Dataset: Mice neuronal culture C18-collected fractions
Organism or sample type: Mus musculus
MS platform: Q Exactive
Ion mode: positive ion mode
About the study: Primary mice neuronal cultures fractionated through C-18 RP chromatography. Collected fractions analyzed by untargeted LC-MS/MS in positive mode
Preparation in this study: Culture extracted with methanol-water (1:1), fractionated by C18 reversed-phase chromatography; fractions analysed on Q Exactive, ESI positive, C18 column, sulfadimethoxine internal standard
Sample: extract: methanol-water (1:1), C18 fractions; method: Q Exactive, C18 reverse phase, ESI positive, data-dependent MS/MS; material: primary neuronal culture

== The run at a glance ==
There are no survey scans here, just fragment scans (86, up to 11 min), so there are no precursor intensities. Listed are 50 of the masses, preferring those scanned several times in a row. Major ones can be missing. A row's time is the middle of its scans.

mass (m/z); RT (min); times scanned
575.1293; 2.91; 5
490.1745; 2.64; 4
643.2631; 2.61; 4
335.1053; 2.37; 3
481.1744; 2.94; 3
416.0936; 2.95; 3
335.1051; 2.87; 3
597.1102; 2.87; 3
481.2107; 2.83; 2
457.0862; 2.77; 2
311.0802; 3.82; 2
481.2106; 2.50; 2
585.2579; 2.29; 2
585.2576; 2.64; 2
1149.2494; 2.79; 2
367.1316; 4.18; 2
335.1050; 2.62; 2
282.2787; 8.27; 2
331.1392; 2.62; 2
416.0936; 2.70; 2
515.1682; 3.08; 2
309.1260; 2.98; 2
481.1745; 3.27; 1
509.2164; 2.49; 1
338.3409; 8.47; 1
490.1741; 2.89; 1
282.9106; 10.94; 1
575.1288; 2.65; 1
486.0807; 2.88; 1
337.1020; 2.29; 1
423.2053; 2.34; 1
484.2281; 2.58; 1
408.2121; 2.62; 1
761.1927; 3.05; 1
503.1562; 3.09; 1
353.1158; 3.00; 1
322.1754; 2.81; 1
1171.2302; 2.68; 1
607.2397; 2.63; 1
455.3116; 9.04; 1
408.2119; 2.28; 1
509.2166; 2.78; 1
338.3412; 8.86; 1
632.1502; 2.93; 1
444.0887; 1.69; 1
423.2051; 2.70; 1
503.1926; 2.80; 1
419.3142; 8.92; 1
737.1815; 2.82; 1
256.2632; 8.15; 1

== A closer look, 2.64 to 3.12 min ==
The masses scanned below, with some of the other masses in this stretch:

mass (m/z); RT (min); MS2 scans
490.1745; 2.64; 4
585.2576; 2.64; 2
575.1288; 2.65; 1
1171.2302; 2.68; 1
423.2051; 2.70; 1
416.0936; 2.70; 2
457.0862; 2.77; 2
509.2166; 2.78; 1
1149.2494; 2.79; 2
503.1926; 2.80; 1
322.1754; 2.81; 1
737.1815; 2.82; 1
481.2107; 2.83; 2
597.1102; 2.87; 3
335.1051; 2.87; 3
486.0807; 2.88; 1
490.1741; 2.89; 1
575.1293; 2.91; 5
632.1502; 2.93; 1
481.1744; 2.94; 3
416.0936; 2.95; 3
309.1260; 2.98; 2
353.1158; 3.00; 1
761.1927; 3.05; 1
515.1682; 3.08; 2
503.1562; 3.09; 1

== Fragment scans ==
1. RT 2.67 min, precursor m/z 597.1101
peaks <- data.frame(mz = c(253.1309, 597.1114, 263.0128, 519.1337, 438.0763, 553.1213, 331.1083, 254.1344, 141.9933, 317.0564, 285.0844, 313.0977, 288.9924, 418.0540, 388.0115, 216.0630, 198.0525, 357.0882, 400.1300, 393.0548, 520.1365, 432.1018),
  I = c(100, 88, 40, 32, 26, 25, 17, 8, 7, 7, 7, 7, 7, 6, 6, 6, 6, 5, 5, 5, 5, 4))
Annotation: Tentatively CC1(C)SC(C(NC(=O)Cc2ccccc2)C(=O)NC(CSSCC(N)C(=O)O)C(=O)O)NC1C(=O)O or a related isomer (C22H30N4O8S3, [M+Na]+). (p = 0.68). Likely class: Carboxylic acids and derivatives. This ion alone may not settle the call.
Peaks:
141.9933 C3H5NNaO2S+
198.0525 C10H9NNaO2+
253.1309 C14H18N2NaO+
400.1300 C18H23N3NaO4S+
432.1018 C18H23N3NaO4S2+
438.0763 C16H21N3NaO6S2+
519.1337 C21H28N4NaO6S2+ loss of CH2O2S
553.1213 C21H30N4NaO6S3+ loss of CO2
597.1114 C22H30N4NaO8S3+ (precursor)

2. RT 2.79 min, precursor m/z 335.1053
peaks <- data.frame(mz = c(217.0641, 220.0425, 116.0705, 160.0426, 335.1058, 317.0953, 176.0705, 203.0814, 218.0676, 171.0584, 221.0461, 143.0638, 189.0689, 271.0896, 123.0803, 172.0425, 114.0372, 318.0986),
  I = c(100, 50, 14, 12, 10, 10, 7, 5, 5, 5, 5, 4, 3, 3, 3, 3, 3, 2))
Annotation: Penicillin G, C16H18N2O4S, [M+H]+, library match (level 2). SMILES C(=O)(O)C1N2C(=O)C(N=C(O)Cc3ccccc3)C2SC1(C)C. Class: Organic acids and derivatives / Carboxylic acids and derivatives.
Peaks:
114.0372 C5H8NS+
116.0705 C5H10NO2+
143.0638 C6H11N2S+
160.0426 C6H10NO2S+
171.0584 C7H11N2OS+
172.0425 C7H10NO2S+
176.0705 C10H10NO2+
203.0814 C11H11N2O2+
217.0641 C8H13N2O3S+
220.0425 C11H10NO2S+
271.0896 C15H15N2OS+ loss of CH2O2 + H2O
317.0953 C16H17N2O3S+ loss of H2O
335.1058 C16H19N2O4S+ (precursor)

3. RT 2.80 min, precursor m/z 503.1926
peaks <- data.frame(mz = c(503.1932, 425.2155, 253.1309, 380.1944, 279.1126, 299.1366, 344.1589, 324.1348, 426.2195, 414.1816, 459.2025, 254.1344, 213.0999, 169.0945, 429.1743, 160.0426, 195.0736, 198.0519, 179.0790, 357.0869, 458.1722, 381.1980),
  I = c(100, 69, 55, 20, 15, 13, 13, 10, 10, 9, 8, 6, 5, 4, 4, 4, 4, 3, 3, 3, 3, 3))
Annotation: C22H32N4NaO6S+; most likely C22H32N4O6S as [M+Na]+. No structure assigned. (p = 0.79). Likely class: Carboxylic acids and derivatives. This ion alone may not settle the call.
Peaks:
160.0426 C6H10NO2S+
169.0945 C6H14N2NaO2+
179.0790 C7H12N2NaO2+
195.0736 C7H12N2NaO3+
198.0519 C10H9NNaO2+
213.0999 C11H14N2NaO+
253.1309 C14H18N2NaO+
299.1366 C15H20N2NaO3+
380.1944 C20H27N3NaO3+
414.1816 C20H29N3NaO3S+ loss of C2H3NO3
425.2155 C21H30N4NaO4+ loss of CH2O2S
429.1743 C19H26N4NaO6+ loss of C3H6S
458.1722 C21H29N3NaO5S+ loss of CH3NO
459.2025 C21H32N4NaO4S+ loss of CO2
503.1932 C22H32N4NaO6S+ (precursor)

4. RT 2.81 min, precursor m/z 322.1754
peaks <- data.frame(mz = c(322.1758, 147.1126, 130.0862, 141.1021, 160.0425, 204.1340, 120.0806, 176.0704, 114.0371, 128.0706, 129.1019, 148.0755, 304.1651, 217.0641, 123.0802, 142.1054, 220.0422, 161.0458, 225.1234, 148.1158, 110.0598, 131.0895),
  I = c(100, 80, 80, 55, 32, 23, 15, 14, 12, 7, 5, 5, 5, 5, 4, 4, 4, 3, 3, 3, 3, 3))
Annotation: Tentatively NCCCCC(NC(=O)CNC(=O)Cc1ccccc1)C(=O)O or a related isomer (C16H23N3O4, [M+H]+). (p = 0.54). Likely class: Carboxylic acids and derivatives.
Peaks:
120.0806 C8H10N+
123.0802 C8H11O+
128.0706 C6H10NO2+
129.1019 C6H13N2O+
130.0862 C6H12NO2+
141.1021 C7H13N2O+
147.1126 C6H15N2O2+
148.0755 C9H10NO+
176.0704 C10H10NO2+
204.1340 C8H18N3O3+
304.1651 C16H22N3O3+ loss of H2O
322.1758 C16H24N3O4+ (precursor)

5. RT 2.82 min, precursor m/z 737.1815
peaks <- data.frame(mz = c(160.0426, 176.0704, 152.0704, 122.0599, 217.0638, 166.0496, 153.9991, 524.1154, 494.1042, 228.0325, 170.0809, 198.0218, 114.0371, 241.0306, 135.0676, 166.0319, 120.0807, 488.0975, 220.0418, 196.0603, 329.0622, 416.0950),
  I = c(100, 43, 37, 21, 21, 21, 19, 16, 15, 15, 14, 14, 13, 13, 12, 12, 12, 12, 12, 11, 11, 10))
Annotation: Low-mass fragments fit 152.0704 C8H10NO2+, 122.0599 C7H8NO+, 120.0807 C8H10N+.

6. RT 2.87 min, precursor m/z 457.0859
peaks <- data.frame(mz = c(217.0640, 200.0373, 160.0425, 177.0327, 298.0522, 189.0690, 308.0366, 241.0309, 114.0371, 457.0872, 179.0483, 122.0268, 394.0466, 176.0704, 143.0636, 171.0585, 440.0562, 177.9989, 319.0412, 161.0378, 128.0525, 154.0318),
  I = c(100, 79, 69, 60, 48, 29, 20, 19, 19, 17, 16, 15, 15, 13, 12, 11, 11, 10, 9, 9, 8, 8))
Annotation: Formula candidates: C13H21N4O12S+ 0.22; C25H17N2O5S+ 0.11; C20H22N2NaO5S2+ 0.10.

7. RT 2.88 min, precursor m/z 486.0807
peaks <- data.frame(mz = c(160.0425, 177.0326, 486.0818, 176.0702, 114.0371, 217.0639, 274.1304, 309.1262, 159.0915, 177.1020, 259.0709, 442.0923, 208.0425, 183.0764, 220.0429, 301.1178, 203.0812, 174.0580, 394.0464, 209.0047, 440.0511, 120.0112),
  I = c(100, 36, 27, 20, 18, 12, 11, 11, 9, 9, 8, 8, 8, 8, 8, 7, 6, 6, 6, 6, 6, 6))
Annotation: Formula candidates: C18H20N3O11S+ 0.77. Top candidate: [M+H]+ of C18H19N3O11S. Assuming C18H20N3O11S+: peaks explained: 442.0923 C17H20N3O9S+, 301.1178 C16H17N2O4+, 259.0709 C13H11N2O4+, 220.0429 C11H10NO2S+, 208.0425 C10H10NO2S+, 203.0812 C11H11N2O2+, 183.0764 C8H11N2O3+, 177.1020 C10H13N2O+, 176.0702 C10H10NO2+, 174.0580 C7H12NO2S+, 160.0425 C6H10NO2S+, 159.0915 C10H11N2+, 120.0112 C3H6NO2S+, 114.0371 C5H8NS+.

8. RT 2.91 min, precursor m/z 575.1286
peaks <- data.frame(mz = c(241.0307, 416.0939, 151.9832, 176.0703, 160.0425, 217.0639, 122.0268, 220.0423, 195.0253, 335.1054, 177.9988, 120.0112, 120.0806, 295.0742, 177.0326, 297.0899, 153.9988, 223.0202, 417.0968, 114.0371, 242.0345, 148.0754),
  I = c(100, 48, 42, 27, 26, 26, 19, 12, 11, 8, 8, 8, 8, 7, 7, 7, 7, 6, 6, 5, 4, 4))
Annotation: This mass peaks at the same time as that of scan 1, and together they fit one molecule, C22H30N4O8S3, as [M+Na]+ there and [M+H]+ here. [M+H]+ of C22H30N4O8S3; probably CC1(C)SC(C(NC(=O)Cc2ccccc2)C(=O)NC(CSSCC(N)C(=O)O)C(=O)O)NC1C(=O)O or a near isomer. (p = 0.73). Likely class: Carboxylic acids and derivatives.
Peaks:
114.0371 C5H8NS+
120.0112 C3H6NO2S+
120.0806 C8H10N+
122.0268 C3H8NO2S+
160.0425 C6H10NO2S+
176.0703 C10H10NO2+
220.0423 C11H10NO2S+
416.0939 C16H22N3O6S2+

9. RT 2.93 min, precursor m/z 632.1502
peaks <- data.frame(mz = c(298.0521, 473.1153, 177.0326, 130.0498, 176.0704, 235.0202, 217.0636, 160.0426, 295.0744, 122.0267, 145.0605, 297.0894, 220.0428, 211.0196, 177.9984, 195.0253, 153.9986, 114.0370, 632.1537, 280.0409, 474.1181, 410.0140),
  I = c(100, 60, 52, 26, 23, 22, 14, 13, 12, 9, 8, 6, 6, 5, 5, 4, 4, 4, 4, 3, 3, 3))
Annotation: Low-mass fragments fit 145.0605 C5H9N2O3+, 130.0498 C5H8NO3+.

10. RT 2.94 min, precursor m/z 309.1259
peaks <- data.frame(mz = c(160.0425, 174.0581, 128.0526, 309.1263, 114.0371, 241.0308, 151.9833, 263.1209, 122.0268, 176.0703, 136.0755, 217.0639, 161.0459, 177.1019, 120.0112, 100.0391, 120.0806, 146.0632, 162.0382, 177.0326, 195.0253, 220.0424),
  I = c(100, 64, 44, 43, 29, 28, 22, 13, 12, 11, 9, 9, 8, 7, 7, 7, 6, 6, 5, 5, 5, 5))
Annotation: [M+H]+ of C15H20N2O3S; best candidate, uncertain: benzylpenilloic acid, CC1(C)SC(CNC(=O)Cc2ccccc2)NC1C(=O)O. (p = 0.69). Likely class: Carboxylic acids and derivatives.
Peaks:
100.0391 C4H6NO2+
114.0371 C5H8NS+
120.0112 C3H6NO2S+
120.0806 C8H10N+
122.0268 C3H8NO2S+
128.0526 C6H10NS+
136.0755 C8H10NO+
146.0632 C6H12NOS+
160.0425 C6H10NO2S+
174.0581 C7H12NO2S+
176.0703 C10H10NO2+
177.0326 C5H9N2O3S+
177.1019 C10H13N2O+
195.0253 C13H7S+
217.0639 C8H13N2O3S+ loss of C7H8
220.0424 C11H10NO2S+ loss of C4H11NO
263.1209 C14H19N2OS+ loss of CH2O2
309.1263 C15H21N2O3S+ (precursor)
Chance of each structure for C15H20N2O3S [M+H]+:
benzylpenilloic acid, CC1(C)SC(CNC(=O)Cc2ccccc2)NC1C(=O)O, p=0.69
none of these, p=0.31

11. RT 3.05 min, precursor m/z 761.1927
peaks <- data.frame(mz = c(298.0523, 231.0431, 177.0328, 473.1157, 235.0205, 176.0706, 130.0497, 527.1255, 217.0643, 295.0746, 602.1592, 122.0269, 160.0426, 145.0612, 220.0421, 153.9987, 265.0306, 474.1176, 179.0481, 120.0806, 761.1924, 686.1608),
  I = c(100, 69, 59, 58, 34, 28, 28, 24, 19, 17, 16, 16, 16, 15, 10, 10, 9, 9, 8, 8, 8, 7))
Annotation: Low-mass fragments fit 145.0612 C5H9N2O3+, 130.0497 C5H8NO3+, 120.0806 C8H10N+.

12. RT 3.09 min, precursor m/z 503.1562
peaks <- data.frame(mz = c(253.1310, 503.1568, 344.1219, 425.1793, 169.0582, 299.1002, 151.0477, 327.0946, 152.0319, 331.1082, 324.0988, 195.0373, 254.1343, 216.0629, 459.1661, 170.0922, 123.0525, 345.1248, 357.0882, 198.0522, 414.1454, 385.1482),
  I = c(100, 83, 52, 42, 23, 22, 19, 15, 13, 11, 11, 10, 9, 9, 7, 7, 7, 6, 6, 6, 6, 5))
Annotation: C21H28N4NaO7S+; most likely C21H28N4O7S as [M+Na]+. No structure assigned. (p = 0.88). Likely class: Carboxylic acids and derivatives. This ion alone may not settle the call.
Peaks:
123.0525 C4H8N2NaO+
151.0477 C5H8N2NaO2+
152.0319 C5H7NNaO3+
169.0582 C5H10N2NaO3+
170.0922 C7H12N3O2+
195.0373 C6H8N2NaO4+
198.0522 C10H9NNaO2+
216.0629 C10H11NNaO3+
253.1310 C14H18N2NaO+
299.1002 C14H16N2NaO4+
344.1219 C15H19N3NaO5+
357.0882 C16H18N2NaO4S+
385.1482 C17H22N4NaO5+
414.1454 C19H25N3NaO4S+ loss of C2H3NO3
425.1793 C20H26N4NaO5+ loss of CH2O2S
459.1661 C20H28N4NaO5S+ loss of CO2
503.1568 C21H28N4NaO7S+ (precursor)

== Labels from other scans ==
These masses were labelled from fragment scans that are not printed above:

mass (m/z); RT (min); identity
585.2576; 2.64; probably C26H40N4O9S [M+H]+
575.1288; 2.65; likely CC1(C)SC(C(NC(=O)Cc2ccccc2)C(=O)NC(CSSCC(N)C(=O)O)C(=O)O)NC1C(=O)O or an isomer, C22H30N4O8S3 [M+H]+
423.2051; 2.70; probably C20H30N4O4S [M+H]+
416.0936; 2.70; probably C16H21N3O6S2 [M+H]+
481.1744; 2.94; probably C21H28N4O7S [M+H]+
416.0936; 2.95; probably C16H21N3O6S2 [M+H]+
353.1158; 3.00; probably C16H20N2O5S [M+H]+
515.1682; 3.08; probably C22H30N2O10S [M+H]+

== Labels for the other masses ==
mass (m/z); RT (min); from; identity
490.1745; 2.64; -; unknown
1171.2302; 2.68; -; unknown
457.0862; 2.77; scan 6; unknown
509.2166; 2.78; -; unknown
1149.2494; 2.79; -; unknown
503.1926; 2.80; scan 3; probably C22H32N4O6S [M+Na]+
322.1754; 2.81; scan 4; tentatively NCCCCC(NC(=O)CNC(=O)Cc1ccccc1)C(=O)O or an isomer, C16H23N3O4 [M+H]+
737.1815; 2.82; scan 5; unknown
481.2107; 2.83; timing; probably [M+H]+ of the molecule that gives 503.1926 (C22H32N4O6S)
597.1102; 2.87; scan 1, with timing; probably [M+Na]+ of the molecule that gives 575.1293 (C22H30N4O8S3)
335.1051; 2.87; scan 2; putatively Penicillin G, C16H18N2O4S [M+H]+
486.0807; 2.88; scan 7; unknown
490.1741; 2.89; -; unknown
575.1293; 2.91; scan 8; likely CC1(C)SC(C(NC(=O)Cc2ccccc2)C(=O)NC(CSSCC(N)C(=O)O)C(=O)O)NC1C(=O)O or an isomer, C22H30N4O8S3 [M+H]+
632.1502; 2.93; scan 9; unknown
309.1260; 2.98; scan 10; tentatively benzylpenilloic acid, C15H20N2O3S [M+H]+
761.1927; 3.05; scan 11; unknown
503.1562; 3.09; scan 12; probably C21H28N4O7S [M+Na]+

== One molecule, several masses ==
- At 2.80 min, 2 masses probably come from one molecule, C22H32N4O6S: 503.1926 [M+Na]+ and 481.2107 [M+H]+.
- At 2.91 min, 2 masses probably come from one molecule, likely CC1(C)SC(C(NC(=O)Cc2ccccc2)C(=O)NC(CSSCC(N)C(=O)O)C(=O)O)NC1C(=O)O or an isomer (C22H30N4O8S3): 575.1293 [M+H]+ and 597.1102 [M+Na]+.